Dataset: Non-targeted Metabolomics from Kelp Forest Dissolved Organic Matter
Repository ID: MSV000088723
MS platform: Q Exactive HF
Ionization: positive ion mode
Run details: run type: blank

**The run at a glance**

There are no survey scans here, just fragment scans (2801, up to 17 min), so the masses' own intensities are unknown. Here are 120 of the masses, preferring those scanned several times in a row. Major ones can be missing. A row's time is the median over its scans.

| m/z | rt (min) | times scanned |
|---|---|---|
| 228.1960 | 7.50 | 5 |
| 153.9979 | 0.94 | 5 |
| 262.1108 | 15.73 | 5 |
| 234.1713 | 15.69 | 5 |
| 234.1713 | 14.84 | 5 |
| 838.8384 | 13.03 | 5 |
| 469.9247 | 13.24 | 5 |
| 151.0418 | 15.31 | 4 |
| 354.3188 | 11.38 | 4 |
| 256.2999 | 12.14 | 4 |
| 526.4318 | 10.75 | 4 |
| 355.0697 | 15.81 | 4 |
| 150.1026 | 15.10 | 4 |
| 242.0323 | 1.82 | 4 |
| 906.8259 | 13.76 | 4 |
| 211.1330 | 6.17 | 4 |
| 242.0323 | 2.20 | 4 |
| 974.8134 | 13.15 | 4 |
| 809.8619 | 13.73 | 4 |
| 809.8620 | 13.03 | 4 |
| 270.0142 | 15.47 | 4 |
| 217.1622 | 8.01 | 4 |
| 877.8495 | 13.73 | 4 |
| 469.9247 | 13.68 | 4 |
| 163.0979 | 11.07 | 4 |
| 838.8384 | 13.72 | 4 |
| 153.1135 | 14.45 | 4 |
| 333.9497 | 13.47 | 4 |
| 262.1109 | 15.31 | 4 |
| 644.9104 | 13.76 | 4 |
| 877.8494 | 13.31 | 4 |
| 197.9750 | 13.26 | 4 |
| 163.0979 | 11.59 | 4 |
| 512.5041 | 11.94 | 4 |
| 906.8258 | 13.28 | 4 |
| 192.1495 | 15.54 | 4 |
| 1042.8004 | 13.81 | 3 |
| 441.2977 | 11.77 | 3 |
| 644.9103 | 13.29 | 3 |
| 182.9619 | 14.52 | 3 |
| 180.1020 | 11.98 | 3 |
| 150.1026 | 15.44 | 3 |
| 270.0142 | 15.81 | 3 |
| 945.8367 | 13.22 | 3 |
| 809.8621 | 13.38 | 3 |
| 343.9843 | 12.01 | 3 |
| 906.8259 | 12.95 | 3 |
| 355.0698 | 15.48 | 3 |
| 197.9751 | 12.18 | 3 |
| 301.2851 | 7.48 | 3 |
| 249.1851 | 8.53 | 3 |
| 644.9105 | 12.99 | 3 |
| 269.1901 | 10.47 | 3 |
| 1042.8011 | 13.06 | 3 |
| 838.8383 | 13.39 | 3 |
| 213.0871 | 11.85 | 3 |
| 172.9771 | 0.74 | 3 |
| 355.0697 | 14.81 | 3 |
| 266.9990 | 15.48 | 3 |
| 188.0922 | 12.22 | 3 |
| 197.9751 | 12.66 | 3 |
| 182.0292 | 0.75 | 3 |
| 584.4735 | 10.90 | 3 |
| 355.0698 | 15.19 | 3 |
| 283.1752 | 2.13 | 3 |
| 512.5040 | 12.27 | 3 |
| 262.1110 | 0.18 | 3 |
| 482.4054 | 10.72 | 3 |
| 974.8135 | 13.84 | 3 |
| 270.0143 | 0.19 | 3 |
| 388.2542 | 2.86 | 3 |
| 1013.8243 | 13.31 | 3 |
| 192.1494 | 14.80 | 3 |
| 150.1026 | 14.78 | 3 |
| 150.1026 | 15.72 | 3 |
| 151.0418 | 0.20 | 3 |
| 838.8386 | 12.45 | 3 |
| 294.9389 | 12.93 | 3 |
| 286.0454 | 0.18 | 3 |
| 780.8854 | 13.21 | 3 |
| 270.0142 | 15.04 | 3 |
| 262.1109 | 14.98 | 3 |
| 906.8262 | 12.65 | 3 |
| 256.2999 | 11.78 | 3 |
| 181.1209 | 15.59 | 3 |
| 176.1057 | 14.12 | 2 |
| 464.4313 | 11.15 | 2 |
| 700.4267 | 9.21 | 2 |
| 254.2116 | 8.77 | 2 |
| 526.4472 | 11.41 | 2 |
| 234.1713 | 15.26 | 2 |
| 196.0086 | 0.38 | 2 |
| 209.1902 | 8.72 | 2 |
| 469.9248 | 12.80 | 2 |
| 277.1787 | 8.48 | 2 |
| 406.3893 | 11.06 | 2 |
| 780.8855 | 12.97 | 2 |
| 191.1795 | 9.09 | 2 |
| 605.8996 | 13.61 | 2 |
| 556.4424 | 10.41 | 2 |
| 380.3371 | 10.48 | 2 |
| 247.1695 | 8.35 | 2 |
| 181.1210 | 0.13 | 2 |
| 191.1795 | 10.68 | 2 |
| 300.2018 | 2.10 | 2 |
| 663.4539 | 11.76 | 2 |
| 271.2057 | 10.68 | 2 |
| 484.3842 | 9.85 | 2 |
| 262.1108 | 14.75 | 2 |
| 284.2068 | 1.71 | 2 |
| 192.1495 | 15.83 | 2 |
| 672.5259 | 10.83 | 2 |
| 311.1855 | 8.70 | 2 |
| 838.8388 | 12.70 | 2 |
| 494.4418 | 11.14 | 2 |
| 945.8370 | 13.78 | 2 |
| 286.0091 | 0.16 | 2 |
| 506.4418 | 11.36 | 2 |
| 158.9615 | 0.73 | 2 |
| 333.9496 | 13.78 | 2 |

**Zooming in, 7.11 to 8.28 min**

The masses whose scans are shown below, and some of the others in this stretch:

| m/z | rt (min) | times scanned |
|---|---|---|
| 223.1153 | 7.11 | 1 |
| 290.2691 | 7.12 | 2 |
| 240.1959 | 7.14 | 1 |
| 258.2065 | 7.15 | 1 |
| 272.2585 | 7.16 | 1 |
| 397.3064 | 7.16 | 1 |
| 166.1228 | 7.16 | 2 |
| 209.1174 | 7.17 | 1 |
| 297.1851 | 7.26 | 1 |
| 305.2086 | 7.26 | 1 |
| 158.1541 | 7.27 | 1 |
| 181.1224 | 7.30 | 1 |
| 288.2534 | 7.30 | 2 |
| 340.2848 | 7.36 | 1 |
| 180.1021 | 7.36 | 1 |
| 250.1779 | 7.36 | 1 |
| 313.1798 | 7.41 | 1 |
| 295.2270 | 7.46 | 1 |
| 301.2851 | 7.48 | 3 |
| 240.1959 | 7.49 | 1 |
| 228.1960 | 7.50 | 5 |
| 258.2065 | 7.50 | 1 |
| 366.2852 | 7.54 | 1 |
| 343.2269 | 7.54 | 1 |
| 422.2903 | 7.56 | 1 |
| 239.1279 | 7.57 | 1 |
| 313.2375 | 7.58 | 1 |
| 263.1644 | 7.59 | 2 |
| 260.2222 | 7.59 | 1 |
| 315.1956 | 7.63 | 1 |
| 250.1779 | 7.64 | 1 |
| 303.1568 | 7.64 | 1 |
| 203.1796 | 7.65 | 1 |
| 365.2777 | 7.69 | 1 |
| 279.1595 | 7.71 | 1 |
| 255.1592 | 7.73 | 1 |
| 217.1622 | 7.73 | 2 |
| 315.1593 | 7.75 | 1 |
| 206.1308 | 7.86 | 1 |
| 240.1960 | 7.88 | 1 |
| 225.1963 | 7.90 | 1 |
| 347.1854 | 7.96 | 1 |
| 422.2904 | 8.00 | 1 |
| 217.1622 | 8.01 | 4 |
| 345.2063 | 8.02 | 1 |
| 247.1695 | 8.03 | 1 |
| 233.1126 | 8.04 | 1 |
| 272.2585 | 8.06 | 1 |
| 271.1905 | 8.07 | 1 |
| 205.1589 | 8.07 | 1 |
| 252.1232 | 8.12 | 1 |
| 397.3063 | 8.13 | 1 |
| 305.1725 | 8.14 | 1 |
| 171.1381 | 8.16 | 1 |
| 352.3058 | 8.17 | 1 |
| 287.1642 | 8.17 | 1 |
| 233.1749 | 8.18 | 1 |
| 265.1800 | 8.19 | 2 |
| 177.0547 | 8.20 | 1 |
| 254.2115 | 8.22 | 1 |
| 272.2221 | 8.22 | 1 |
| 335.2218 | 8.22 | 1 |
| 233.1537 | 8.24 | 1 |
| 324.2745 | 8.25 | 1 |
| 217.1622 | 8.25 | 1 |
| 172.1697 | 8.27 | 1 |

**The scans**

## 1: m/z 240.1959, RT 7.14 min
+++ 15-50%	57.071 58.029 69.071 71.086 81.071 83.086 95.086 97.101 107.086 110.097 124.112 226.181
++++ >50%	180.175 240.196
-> Ion formula C14H26NO2+; adduct and structure open.
Annotated peaks:
- m/z 240.196 C14H26NO2+ (precursor)
- m/z 226.181 C13H24NO2+ (CH2 lost)
- m/z 180.175 C12H22N+ (C2H4O2 lost)
- m/z 124.112 C8H14N+
- m/z 110.097 C7H12N+
- m/z 107.086 C8H11+
- m/z 97.101 C7H13+
- m/z 95.086 C7H11+
- m/z 83.086 C6H11+
- m/z 81.071 C6H9+
- m/z 71.086 C5H11+
- m/z 69.071 C5H9+
- m/z 58.029 C2H4NO+
- m/z 57.071 C4H9+

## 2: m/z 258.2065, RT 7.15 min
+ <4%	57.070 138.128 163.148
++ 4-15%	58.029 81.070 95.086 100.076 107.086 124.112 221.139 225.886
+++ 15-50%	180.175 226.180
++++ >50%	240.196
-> Ion C14H28NO3+, likely [M+H]+ of C14H27NO3; structure open.
Candidates for C14H27NO3 [M+H]+, with the chance of each:
- CNC(=O)CCCCCCCCCCCC(=O)O (in silico), p=0.20
- N-Lauroylglycine, CCCCCCCCCCCC(=O)NCC(=O)O, p=0.03
- other, p=0.77
Annotated peaks:
- m/z 240.196 C14H26NO2+ (H2O lost)
- m/z 226.180 C13H24NO2+ (CH4O lost)
- m/z 180.175 C12H22N+ (C2H6O3 lost)
- m/z 124.112 C8H14N+
- m/z 107.086 C8H11+
- m/z 100.076 C5H10NO+
- m/z 95.086 C7H11+
- m/z 81.070 C6H9+
- m/z 58.029 C2H4NO+

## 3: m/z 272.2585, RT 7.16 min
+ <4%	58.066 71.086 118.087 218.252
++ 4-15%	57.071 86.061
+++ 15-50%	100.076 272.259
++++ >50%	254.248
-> Ion C16H34NO2+, likely [M+H]+ of C16H33NO2; structure open.
Candidates for C16H33NO2 [M+H]+, with the chance of each:
- CCCCCCCCCCCCN1CCOC(O)C1 (in silico), p=0.11
- other, p=0.89
Annotated peaks:
- m/z 272.259 C16H34NO2+ (precursor)
- m/z 254.248 C16H32NO+ (H2O lost)
- m/z 100.076 C5H10NO+
- m/z 86.061 C4H8NO+
- m/z 57.071 C4H9+

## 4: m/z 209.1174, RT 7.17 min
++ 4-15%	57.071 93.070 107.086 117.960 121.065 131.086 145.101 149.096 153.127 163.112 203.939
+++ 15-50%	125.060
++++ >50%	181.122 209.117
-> Ion formula C12H17O3+; adduct and structure open.
Annotated peaks:
- m/z 209.117 C12H17O3+ (precursor)
- m/z 181.122 C11H17O2+ (CO lost)
- m/z 163.112 C11H15O+ (CH2O2 lost)
- m/z 153.127 C10H17O+ (C2O2 lost)
- m/z 149.096 C10H13O+ (C2H4O2 lost)
- m/z 145.101 C11H13+ (CH2O2 + H2O lost)
- m/z 131.086 C10H11+ (C2H6O3 lost)
- m/z 125.060 C7H9O2+ (C5H8O lost)
- m/z 121.065 C8H9O+ (C4H8O2 lost)
- m/z 107.086 C8H11+
- m/z 93.070 C7H9+
- m/z 57.071 C4H9+

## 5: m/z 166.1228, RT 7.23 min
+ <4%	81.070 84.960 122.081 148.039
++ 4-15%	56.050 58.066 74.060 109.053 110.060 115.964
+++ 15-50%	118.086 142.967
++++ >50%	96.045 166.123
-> Ion formula C10H16NO+; adduct and structure open.
Annotated peaks:
- m/z 166.123 C10H16NO+ (precursor)
- m/z 110.060 C6H8NO+ (C4H8 lost)
- m/z 96.045 C5H6NO+ (C5H10 lost)
- m/z 74.060 C3H8NO+ (C7H8 lost)
- m/z 58.066 C3H8N+
- m/z 56.050 C3H6N+

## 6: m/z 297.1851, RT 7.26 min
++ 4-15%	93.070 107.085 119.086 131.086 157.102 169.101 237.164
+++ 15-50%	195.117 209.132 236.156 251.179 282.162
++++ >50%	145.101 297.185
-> Ion formula C20H25O2+; adduct and structure open.
Annotated peaks:
- m/z 297.185 C20H25O2+ (precursor)
- m/z 282.162 C19H22O2+•
- m/z 251.179 C19H23+ (CH2O2 lost)
- m/z 237.164 C18H21+ (C2H4O2 lost)
- m/z 236.156 C18H20+•
- m/z 209.132 C16H17+ (C4H8O2 lost)
- m/z 195.117 C15H15+
- m/z 169.101 C13H13+
- m/z 157.102 C12H13+
- m/z 145.101 C11H13+
- m/z 131.086 C10H11+
- m/z 119.086 C9H11+
- m/z 107.085 C8H11+
- m/z 93.070 C7H9+

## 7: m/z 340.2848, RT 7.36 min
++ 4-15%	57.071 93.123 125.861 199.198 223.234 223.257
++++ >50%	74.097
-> Ion C20H38NO3+, likely [M+H]+ of C20H37NO3; structure open.
Candidates for C20H37NO3 [M+H]+, with the chance of each:
- 16-(butylamino)-16-oxohexadec-11-enoic acid, CCCCNC(=O)CCCC=CCCCCCCCCCC(=O)O, p=0.46
- other, p=0.54
Annotated peaks:
- m/z 74.097 C4H12N+
- m/z 57.071 C4H9+

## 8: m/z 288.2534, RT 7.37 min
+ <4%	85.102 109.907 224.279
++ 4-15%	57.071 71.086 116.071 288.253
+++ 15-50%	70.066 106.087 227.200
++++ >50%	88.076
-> Putatively Lauryl diethanolamide (C16H33NO3, [M+H]+): C(CCCCC)CCCCCC(=O)N(CCO)CCO Chain isomers are possible.
Annotated peaks:
- m/z 288.253 C16H34NO3+ (precursor)
- m/z 227.200 C14H27O2+ (C2H7NO lost)
- m/z 106.087 C4H12NO2+
- m/z 88.076 C4H10NO+
- m/z 85.102 C6H13+
- m/z 71.086 C5H11+
- m/z 70.066 C4H8N+

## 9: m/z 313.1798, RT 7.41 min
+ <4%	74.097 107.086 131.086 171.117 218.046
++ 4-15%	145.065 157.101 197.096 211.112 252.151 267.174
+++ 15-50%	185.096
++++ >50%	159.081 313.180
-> Ion formula C20H25O3+; adduct and structure open.
Annotated peaks:
- m/z 313.180 C20H25O3+ (precursor)
- m/z 267.174 C19H23O+ (CH2O2 lost)
- m/z 211.112 C15H15O+
- m/z 197.096 C14H13O+
- m/z 185.096 C13H13O+
- m/z 159.081 C11H11O+
- m/z 157.101 C12H13+
- m/z 145.065 C10H9O+

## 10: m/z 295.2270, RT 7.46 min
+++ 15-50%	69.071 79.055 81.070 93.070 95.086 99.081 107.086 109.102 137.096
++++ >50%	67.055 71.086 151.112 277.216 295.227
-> Ion formula C18H31O3+; adduct and structure open.
Annotated peaks:
- m/z 295.227 C18H31O3+ (precursor)
- m/z 277.216 C18H29O2+ (H2O lost)
- m/z 151.112 C10H15O+
- m/z 137.096 C9H13O+
- m/z 109.102 C8H13+
- m/z 107.086 C8H11+
- m/z 99.081 C6H11O+
- m/z 95.086 C7H11+
- m/z 93.070 C7H9+
- m/z 81.070 C6H9+
- m/z 79.055 C6H7+
- m/z 71.086 C5H11+
- m/z 69.071 C5H9+
- m/z 67.055 C5H7+

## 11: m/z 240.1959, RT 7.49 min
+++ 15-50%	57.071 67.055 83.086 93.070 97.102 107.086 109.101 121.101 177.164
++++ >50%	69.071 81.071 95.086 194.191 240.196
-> Ion formula C14H26NO2+; adduct and structure open.
Annotated peaks:
- m/z 240.196 C14H26NO2+ (precursor)
- m/z 194.191 C13H24N+ (CH2O2 lost)
- m/z 177.164 C13H21+ (CH5NO2 lost)
- m/z 121.101 C9H13+
- m/z 109.101 C8H13+
- m/z 107.086 C8H11+
- m/z 97.102 C7H13+
- m/z 95.086 C7H11+
- m/z 93.070 C7H9+
- m/z 83.086 C6H11+
- m/z 81.071 C6H9+
- m/z 69.071 C5H9+
- m/z 67.055 C5H7+
- m/z 57.071 C4H9+

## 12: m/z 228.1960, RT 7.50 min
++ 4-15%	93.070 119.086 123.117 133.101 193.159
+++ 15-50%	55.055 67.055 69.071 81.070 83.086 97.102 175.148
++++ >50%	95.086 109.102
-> Ion formula C13H26NO2+; adduct and structure open.
Annotated peaks:
- m/z 193.159 C13H21O+ (H2O + NH3 lost)
- m/z 175.148 C13H19+ (2 H2O + NH3 lost)
- m/z 133.101 C10H13+
- m/z 123.117 C9H15+
- m/z 119.086 C9H11+
- m/z 109.102 C8H13+
- m/z 97.102 C7H13+
- m/z 95.086 C7H11+
- m/z 93.070 C7H9+
- m/z 83.086 C6H11+
- m/z 81.070 C6H9+
- m/z 69.071 C5H9+
- m/z 67.055 C5H7+
- m/z 55.055 C4H7+

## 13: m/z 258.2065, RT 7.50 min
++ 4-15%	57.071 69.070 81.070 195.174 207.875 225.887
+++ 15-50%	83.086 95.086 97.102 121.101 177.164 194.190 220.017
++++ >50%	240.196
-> Ion C14H28NO3+, likely [M+H]+ of C14H27NO3; structure open.
Candidates for C14H27NO3 [M+H]+, with the chance of each:
- 14-amino-14-oxotetradecanoic acid, NC(=O)CCCCCCCCCCCCC(=O)O (in silico), p=0.16
- other, p=0.84
Annotated peaks:
- m/z 240.196 C14H26NO2+ (H2O lost)
- m/z 195.174 C13H23O+ (CH5NO2 lost)
- m/z 194.190 C13H24N+ (CH2O2 + H2O lost)
- m/z 177.164 C13H21+
- m/z 121.101 C9H13+
- m/z 97.102 C7H13+
- m/z 95.086 C7H11+
- m/z 83.086 C6H11+
- m/z 81.070 C6H9+
- m/z 69.070 C5H9+
- m/z 57.071 C4H9+

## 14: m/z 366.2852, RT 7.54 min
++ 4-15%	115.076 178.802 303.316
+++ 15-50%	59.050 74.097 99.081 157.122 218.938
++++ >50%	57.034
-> Ion C18H40NO6+, likely [M+NH4]+ of C18H36O6; structure open.
Candidates for C18H36O6 [M+NH4]+, with the chance of each:
- C=CCOCC(C)OCC(C)OCC(C)OCC(C)OCC(C)O, p=0.38
- C=CCOC(C)COC(C)COC(C)COC(C)COC(C)CO, p=0.17
- CC1COC(C)COC(C)COC(C)COC(C)COC(C)CO1, p=0.16
- other, p=0.29
Annotated peaks:
- m/z 157.122 C9H17O2+
- m/z 115.076 C6H11O2+
- m/z 99.081 C6H11O+
- m/z 59.050 C3H7O+
- m/z 57.034 C3H5O+

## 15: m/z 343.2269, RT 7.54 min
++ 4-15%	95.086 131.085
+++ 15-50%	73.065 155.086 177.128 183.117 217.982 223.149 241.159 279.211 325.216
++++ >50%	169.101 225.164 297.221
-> Ion formula C22H31O3+; adduct and structure open.
Annotated peaks:
- m/z 325.216 C22H29O2+ (H2O lost)
- m/z 297.221 C21H29O+ (CH2O2 lost)
- m/z 279.211 C21H27+ (CH2O2 + H2O lost)
- m/z 241.159 C17H21O+
- m/z 225.164 C17H21+
- m/z 223.149 C17H19+
- m/z 183.117 C14H15+
- m/z 177.128 C12H17O+
- m/z 169.101 C13H13+
- m/z 155.086 C12H11+
- m/z 131.085 C10H11+
- m/z 95.086 C7H11+
- m/z 73.065 C4H9O+

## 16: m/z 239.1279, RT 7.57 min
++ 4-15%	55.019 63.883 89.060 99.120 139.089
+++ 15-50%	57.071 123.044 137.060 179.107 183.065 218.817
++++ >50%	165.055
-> Ion C13H19O4+, likely [M+H]+ of C13H18O4; structure open.
Annotated peaks:
- m/z 183.065 C9H11O4+ (C4H8 lost)
- m/z 179.107 C11H15O2+ (C2H4O2 lost)
- m/z 165.055 C9H9O3+ (C4H10O lost)
- m/z 137.060 C8H9O2+
- m/z 123.044 C7H7O2+
- m/z 89.060 C4H9O2+
- m/z 57.071 C4H9+
- m/z 55.019 C3H3O+

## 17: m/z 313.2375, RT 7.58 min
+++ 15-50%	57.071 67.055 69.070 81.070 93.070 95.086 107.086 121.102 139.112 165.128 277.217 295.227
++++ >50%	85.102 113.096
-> Ion formula C18H33O4+; adduct and structure open.
Candidates for C18H32O4 [M+H]+, with the chance of each:
- 10,12-dioxooctadecanoic acid, CCCCCCC(=O)CC(=O)CCCCCCCCC(=O)O, p=0.13
- other, p=0.87
Annotated peaks:
- m/z 295.227 C18H31O3+ (H2O lost)
- m/z 277.217 C18H29O2+ (2 H2O lost)
- m/z 165.128 C11H17O+
- m/z 139.112 C9H15O+
- m/z 121.102 C9H13+
- m/z 113.096 C7H13O+
- m/z 107.086 C8H11+
- m/z 95.086 C7H11+
- m/z 93.070 C7H9+
- m/z 85.102 C6H13+
- m/z 81.070 C6H9+
- m/z 69.070 C5H9+
- m/z 67.055 C5H7+
- m/z 57.071 C4H9+

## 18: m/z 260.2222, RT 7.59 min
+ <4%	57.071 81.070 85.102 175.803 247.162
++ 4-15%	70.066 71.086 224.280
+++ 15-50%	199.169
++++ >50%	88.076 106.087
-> [M+H]+ of C14H29NO3, probably N,N-bis(2-hydroxyethyl)decanamide, CCCCCCCCCC(=O)N(CCO)CCO.
Candidates for C14H29NO3 [M+H]+, with the chance of each:
- N,N-bis(2-hydroxyethyl)decanamide, CCCCCCCCCC(=O)N(CCO)CCO, p=0.76
- other, p=0.24
Annotated peaks:
- m/z 199.169 C12H23O2+ (C2H7NO lost)
- m/z 106.087 C4H12NO2+ (*N(CCO)CCO)
- m/z 88.076 C4H10NO+
- m/z 71.086 C5H11+ (*CCCCC)
- m/z 70.066 C4H8N+

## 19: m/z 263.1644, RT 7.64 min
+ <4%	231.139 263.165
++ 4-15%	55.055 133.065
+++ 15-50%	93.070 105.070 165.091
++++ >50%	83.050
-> Ion formula C16H23O3+; adduct and structure open.
Annotated peaks:
- m/z 263.165 C16H23O3+ (precursor)
- m/z 165.091 C10H13O2+ (C6H10O lost)
- m/z 133.065 C9H9O+
- m/z 105.070 C8H9+
- m/z 93.070 C7H9+
- m/z 83.050 C5H7O+
- m/z 55.055 C4H7+

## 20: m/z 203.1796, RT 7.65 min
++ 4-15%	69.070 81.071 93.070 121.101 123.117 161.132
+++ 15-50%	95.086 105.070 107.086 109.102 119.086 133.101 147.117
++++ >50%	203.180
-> Ion formula C15H23+; adduct and structure open.
Annotated peaks:
- m/z 203.180 C15H23+ (precursor)
- m/z 161.132 C12H17+ (C3H6 lost)
- m/z 147.117 C11H15+ (C4H8 lost)
- m/z 133.101 C10H13+ (C5H10 lost)
- m/z 123.117 C9H15+ (C6H8 lost)
- m/z 121.101 C9H13+ (C6H10 lost)
- m/z 119.086 C9H11+ (C6H12 lost)
- m/z 109.102 C8H13+ (C7H10 lost)
- m/z 107.086 C8H11+ (C7H12 lost)
- m/z 105.070 C8H9+ (C7H14 lost)
- m/z 95.086 C7H11+
- m/z 93.070 C7H9+
- m/z 81.071 C6H9+
- m/z 69.070 C5H9+

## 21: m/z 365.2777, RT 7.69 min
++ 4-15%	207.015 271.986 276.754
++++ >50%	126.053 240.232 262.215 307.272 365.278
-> Lauramidopropyl betaine, CCCCCCCCCCCC(=O)NCCC[N+](C)(C)CC(=O)[O-] or a close isomer (C19H38N2O3, [M+Na]+). Likely class: Carboxylic acids and derivatives.
Annotated peaks:
- m/z 365.278 C19H38N2NaO3+ (precursor)
- m/z 307.272 C17H36N2NaO+ (C2H2O2 lost)
- m/z 262.215 C15H29NNaO+
- m/z 240.232 C15H30NO+
- m/z 126.053 C4H9NNaO2+

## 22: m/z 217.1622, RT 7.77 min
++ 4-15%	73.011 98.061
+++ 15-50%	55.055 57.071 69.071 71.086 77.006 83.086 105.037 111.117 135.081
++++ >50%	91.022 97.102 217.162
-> Ion C12H25OS+, likely [M+H]+ of C12H24OS; structure open. A better scan would help confirm this.
Annotated peaks:
- m/z 217.162 C12H25OS+ (precursor)
- m/z 111.117 C8H15+
- m/z 105.037 C4H9OS+
- m/z 97.102 C7H13+
- m/z 91.022 C3H7OS+
- m/z 83.086 C6H11+
- m/z 77.006 C2H5OS+
- m/z 73.011 C3H5S+
- m/z 71.086 C5H11+
- m/z 69.071 C5H9+
- m/z 57.071 C4H9+
- m/z 55.055 C4H7+

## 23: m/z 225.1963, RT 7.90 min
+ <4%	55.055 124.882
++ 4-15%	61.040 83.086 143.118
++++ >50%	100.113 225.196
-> [M+H]+ of C13H24N2O: Dicyclohexylurea, O=C(NC1CCCCC1)NC1CCCCC1.
Candidates for C13H24N2O [M+H]+, with the chance of each:
- Dicyclohexylurea, O=C(NC1CCCCC1)NC1CCCCC1, p=1.00
- other, p=0.00
Annotated peaks:
- m/z 225.196 C13H25N2O+ (precursor)
- m/z 143.118 C7H15N2O+ (*NC(=O)NC1CCCCC1)
- m/z 100.113 C6H14N+ (*NC1CCCCC1)
- m/z 83.086 C6H11+ (*C1CCCCC1)
- m/z 55.055 C4H7+

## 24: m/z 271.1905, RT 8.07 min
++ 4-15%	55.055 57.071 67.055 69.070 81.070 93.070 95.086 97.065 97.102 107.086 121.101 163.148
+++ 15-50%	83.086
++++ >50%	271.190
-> Ion formula C15H27O4+; adduct and structure open.
Annotated peaks:
- m/z 271.190 C15H27O4+ (precursor)
- m/z 163.148 C12H19+
- m/z 121.101 C9H13+
- m/z 107.086 C8H11+
- m/z 97.102 C7H13+
- m/z 97.065 C6H9O+
- m/z 95.086 C7H11+
- m/z 93.070 C7H9+
- m/z 83.086 C6H11+
- m/z 81.070 C6H9+
- m/z 69.070 C5H9+
- m/z 67.055 C5H7+
- m/z 57.071 C4H9+
- m/z 55.055 C4H7+

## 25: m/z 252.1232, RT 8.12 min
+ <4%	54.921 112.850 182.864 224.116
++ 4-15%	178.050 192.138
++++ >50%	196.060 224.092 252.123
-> [M+H]+ of C13H17NO4, probably CCOC(=O)c1cc(C(=O)OCC)c(C)nc1C.
Candidates for C13H17NO4 [M+H]+, with the chance of each:
- CCOC(=O)c1cc(C(=O)OCC)c(C)nc1C, p=0.73
- diethyl 2-ethylpyridine-3,5-dicarboxylate, CCOC(=O)c1cnc(CC)c(C(=O)OCC)c1, p=0.08
- other, p=0.19
Annotated peaks:
- m/z 252.123 C13H18NO4+ (precursor)
- m/z 224.092 C11H14NO4+ (C2H4 lost)
- m/z 196.060 C9H10NO4+ (C4H8 lost)
- m/z 178.050 C9H8NO3+ (C4H10O lost)

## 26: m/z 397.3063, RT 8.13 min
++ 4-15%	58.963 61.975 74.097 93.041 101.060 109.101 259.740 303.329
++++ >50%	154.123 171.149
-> Best ion formula, uncertain: C22H41N2O4+.
Annotated peaks:
- m/z 171.149 C9H19N2O+
- m/z 154.123 C9H16NO+
- m/z 109.101 C8H13+
- m/z 101.060 C5H9O2+
- m/z 74.097 C4H12N+

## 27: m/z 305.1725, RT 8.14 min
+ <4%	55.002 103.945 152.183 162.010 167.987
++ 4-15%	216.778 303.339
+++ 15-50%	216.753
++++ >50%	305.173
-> Best ion formula, uncertain: C16H26NaO4+. This ion alone may not settle the call.

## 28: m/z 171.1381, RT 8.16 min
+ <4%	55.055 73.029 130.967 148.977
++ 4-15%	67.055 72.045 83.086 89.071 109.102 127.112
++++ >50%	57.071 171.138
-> Ion formula C10H19O2+; adduct and structure open.
Annotated peaks:
- m/z 171.138 C10H19O2+ (precursor)
- m/z 127.112 C8H15O+ (C2H4O lost)
- m/z 109.102 C8H13+ (C2H6O2 lost)
- m/z 83.086 C6H11+ (C4H8O2 lost)
- m/z 73.029 C3H5O2+ (C7H14 lost)
- m/z 67.055 C5H7+
- m/z 57.071 C4H9+

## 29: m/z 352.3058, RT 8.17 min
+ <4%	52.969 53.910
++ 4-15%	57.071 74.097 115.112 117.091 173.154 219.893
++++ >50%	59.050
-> Ion C18H42NO5+, likely [M+NH4]+ of C18H38O5; structure open. Likely class: Organooxygen compounds.
Annotated peaks:
- m/z 173.154 C10H21O2+
- m/z 117.091 C6H13O2+
- m/z 115.112 C7H15O+
- m/z 59.050 C3H7O+
- m/z 57.071 C4H9+

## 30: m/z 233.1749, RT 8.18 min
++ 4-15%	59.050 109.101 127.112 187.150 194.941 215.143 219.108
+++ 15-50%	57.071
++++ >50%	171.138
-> Ion C12H25O4+, likely [M+H]+ of C12H24O4; structure open.
Annotated peaks:
- m/z 171.138 C10H19O2+ (C2H6O2 lost)
- m/z 127.112 C8H15O+
- m/z 109.101 C8H13+
- m/z 59.050 C3H7O+
- m/z 57.071 C4H9+

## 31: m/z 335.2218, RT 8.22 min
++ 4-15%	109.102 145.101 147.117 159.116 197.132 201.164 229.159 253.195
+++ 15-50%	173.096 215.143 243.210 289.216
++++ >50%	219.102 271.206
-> Ion C20H31O4+, likely [M+H]+ of C20H30O4; structure open.
Annotated peaks:
- m/z 271.206 C19H27O+ (CH2O2 + H2O lost)
- m/z 253.195 C19H25+
- m/z 229.159 C16H21O+
- m/z 219.102 C13H15O3+
- m/z 215.143 C15H19O+
- m/z 201.164 C15H21+
- m/z 173.096 C12H13O+
- m/z 159.116 C12H15+
- m/z 147.117 C11H15+
- m/z 145.101 C11H13+
- m/z 109.102 C8H13+

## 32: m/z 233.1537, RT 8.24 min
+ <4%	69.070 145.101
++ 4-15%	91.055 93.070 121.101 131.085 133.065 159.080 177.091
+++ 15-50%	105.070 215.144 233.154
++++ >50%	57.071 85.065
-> Ion formula C15H21O2+; adduct and structure open.
Candidates for C15H20O2 [M+H]+, with the chance of each:
- 7-methyl-3-phenyloctane-2,5-dione, CC(=O)C(CC(=O)CC(C)C)c1ccccc1, p=0.05
- CC(=CC(=O)CC(C)C)C1C=CC(C=O)=CC1 (in silico), p=0.04
- CC(C)CC(=O)C1C(c2ccoc2)=CCC1C, p=0.04
- other, p=0.87
Annotated peaks:
- m/z 233.154 C15H21O2+ (precursor)
- m/z 215.144 C15H19O+ (H2O lost)
- m/z 177.091 C11H13O2+ (C4H8 lost)
- m/z 133.065 C9H9O+
- m/z 131.085 C10H11+
- m/z 121.101 C9H13+
- m/z 105.070 C8H9+
- m/z 93.070 C7H9+
- m/z 91.055 C7H7+
- m/z 85.065 C5H9O+
- m/z 57.071 C4H9+

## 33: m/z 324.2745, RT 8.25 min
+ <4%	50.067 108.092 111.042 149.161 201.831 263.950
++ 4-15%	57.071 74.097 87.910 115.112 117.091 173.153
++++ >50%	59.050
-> Ion C16H38NO5+, likely [M+NH4]+ of C16H34O5; structure open.
Annotated peaks:
- m/z 173.153 C10H21O2+
- m/z 117.091 C6H13O2+
- m/z 115.112 C7H15O+
- m/z 59.050 C3H7O+
- m/z 57.071 C4H9+

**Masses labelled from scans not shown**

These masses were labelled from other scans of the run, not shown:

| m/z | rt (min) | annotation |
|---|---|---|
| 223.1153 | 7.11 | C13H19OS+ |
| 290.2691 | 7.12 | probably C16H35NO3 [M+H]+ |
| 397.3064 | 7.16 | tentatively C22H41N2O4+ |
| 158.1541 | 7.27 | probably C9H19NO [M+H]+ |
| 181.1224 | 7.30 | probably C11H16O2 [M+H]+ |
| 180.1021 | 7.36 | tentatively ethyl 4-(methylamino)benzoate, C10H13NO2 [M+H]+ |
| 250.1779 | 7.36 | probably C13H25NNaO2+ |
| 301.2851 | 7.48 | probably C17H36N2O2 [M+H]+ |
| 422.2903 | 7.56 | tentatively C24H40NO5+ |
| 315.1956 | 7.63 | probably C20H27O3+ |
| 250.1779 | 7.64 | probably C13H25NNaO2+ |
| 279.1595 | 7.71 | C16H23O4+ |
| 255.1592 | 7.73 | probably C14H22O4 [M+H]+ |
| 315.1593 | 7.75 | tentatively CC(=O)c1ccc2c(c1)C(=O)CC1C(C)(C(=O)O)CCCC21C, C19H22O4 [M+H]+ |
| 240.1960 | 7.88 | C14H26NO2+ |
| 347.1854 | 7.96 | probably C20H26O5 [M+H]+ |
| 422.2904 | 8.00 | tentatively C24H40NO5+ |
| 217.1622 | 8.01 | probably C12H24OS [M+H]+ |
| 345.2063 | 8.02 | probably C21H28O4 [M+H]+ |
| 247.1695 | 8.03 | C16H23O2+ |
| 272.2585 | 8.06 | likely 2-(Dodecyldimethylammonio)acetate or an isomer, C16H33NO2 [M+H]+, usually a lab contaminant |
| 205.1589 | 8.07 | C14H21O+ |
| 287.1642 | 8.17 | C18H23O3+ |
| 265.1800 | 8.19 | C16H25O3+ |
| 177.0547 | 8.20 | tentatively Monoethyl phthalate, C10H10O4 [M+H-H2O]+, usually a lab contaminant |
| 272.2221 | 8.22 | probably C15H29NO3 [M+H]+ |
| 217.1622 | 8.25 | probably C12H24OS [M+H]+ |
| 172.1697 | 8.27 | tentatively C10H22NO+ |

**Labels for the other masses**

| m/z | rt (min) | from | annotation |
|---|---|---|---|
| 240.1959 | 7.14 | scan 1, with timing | probably [M+H-H2O]+ of the molecule that gives 258.2065 (C14H27NO3) |
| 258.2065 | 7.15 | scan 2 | probably C14H27NO3 [M+H]+ |
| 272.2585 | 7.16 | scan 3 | probably C16H33NO2 [M+H]+ |
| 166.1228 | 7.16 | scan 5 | C10H16NO+ |
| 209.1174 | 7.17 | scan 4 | C12H17O3+ |
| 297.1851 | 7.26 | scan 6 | C20H25O2+ |
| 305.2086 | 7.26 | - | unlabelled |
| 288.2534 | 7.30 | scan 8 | putatively Lauryl diethanolamide or an isomer, C16H33NO3 [M+H]+, usually a lab contaminant |
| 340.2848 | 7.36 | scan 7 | probably C20H37NO3 [M+H]+ |
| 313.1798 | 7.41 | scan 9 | C20H25O3+ |
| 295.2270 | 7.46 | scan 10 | C18H31O3+ |
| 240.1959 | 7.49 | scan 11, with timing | probably [M+H-H2O]+ of the molecule that gives 258.2065 (C14H27NO3) |
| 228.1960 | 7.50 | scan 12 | C13H26NO2+ |
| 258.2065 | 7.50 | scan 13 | probably C14H27NO3 [M+H]+ |
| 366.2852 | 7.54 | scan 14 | probably C18H36O6 [M+NH4]+ |
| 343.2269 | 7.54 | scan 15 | C22H31O3+ |
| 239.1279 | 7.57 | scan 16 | probably C13H18O4 [M+H]+ |
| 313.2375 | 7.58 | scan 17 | C18H33O4+ |
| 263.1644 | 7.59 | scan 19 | C16H23O3+ |
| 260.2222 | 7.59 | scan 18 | likely N,N-bis(2-hydroxyethyl)decanamide, C14H29NO3 [M+H]+, usually a lab contaminant |
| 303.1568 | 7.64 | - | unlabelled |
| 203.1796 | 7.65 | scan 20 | C15H23+ |
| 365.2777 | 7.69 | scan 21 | Lauramidopropyl betaine or an isomer, C19H38N2O3 [M+Na]+, usually a lab contaminant |
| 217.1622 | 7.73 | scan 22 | probably C12H24OS [M+H]+ |
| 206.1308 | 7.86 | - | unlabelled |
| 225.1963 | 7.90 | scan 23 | Dicyclohexylurea, C13H24N2O [M+H]+, usually a lab contaminant |
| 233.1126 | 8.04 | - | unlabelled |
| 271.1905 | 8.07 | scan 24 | C15H27O4+ |
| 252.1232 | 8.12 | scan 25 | likely CCOC(=O)c1cc(C(=O)OCC)c(C)nc1C, C13H17NO4 [M+H]+ |
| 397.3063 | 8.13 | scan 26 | tentatively C22H41N2O4+ |
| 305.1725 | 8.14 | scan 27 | tentatively C16H26NaO4+ |
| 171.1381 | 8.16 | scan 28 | C10H19O2+ |
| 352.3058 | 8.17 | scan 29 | probably C18H38O5 [M+NH4]+ |
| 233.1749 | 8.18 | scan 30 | probably C12H24O4 [M+H]+ |
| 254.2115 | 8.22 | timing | probably [M+H-H2O]+ of the molecule that gives 272.2221 (C15H29NO3) |
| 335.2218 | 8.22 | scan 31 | probably C20H30O4 [M+H]+ |
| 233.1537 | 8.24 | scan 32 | C15H21O2+ |
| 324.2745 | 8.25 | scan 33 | probably C16H34O5 [M+NH4]+ |

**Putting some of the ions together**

- At 7.15 min, 2 masses probably come from one molecule, C14H27NO3: 258.2065 [M+H]+ and 240.1959 [M+H-H2O]+.
- At 7.50 min, 2 masses probably come from one molecule, C14H27NO3: 258.2065 [M+H]+ and 240.1959 [M+H-H2O]+.
- At 8.22 min, 2 masses probably come from one molecule, C15H29NO3: 272.2221 [M+H]+ and 254.2115 [M+H-H2O]+.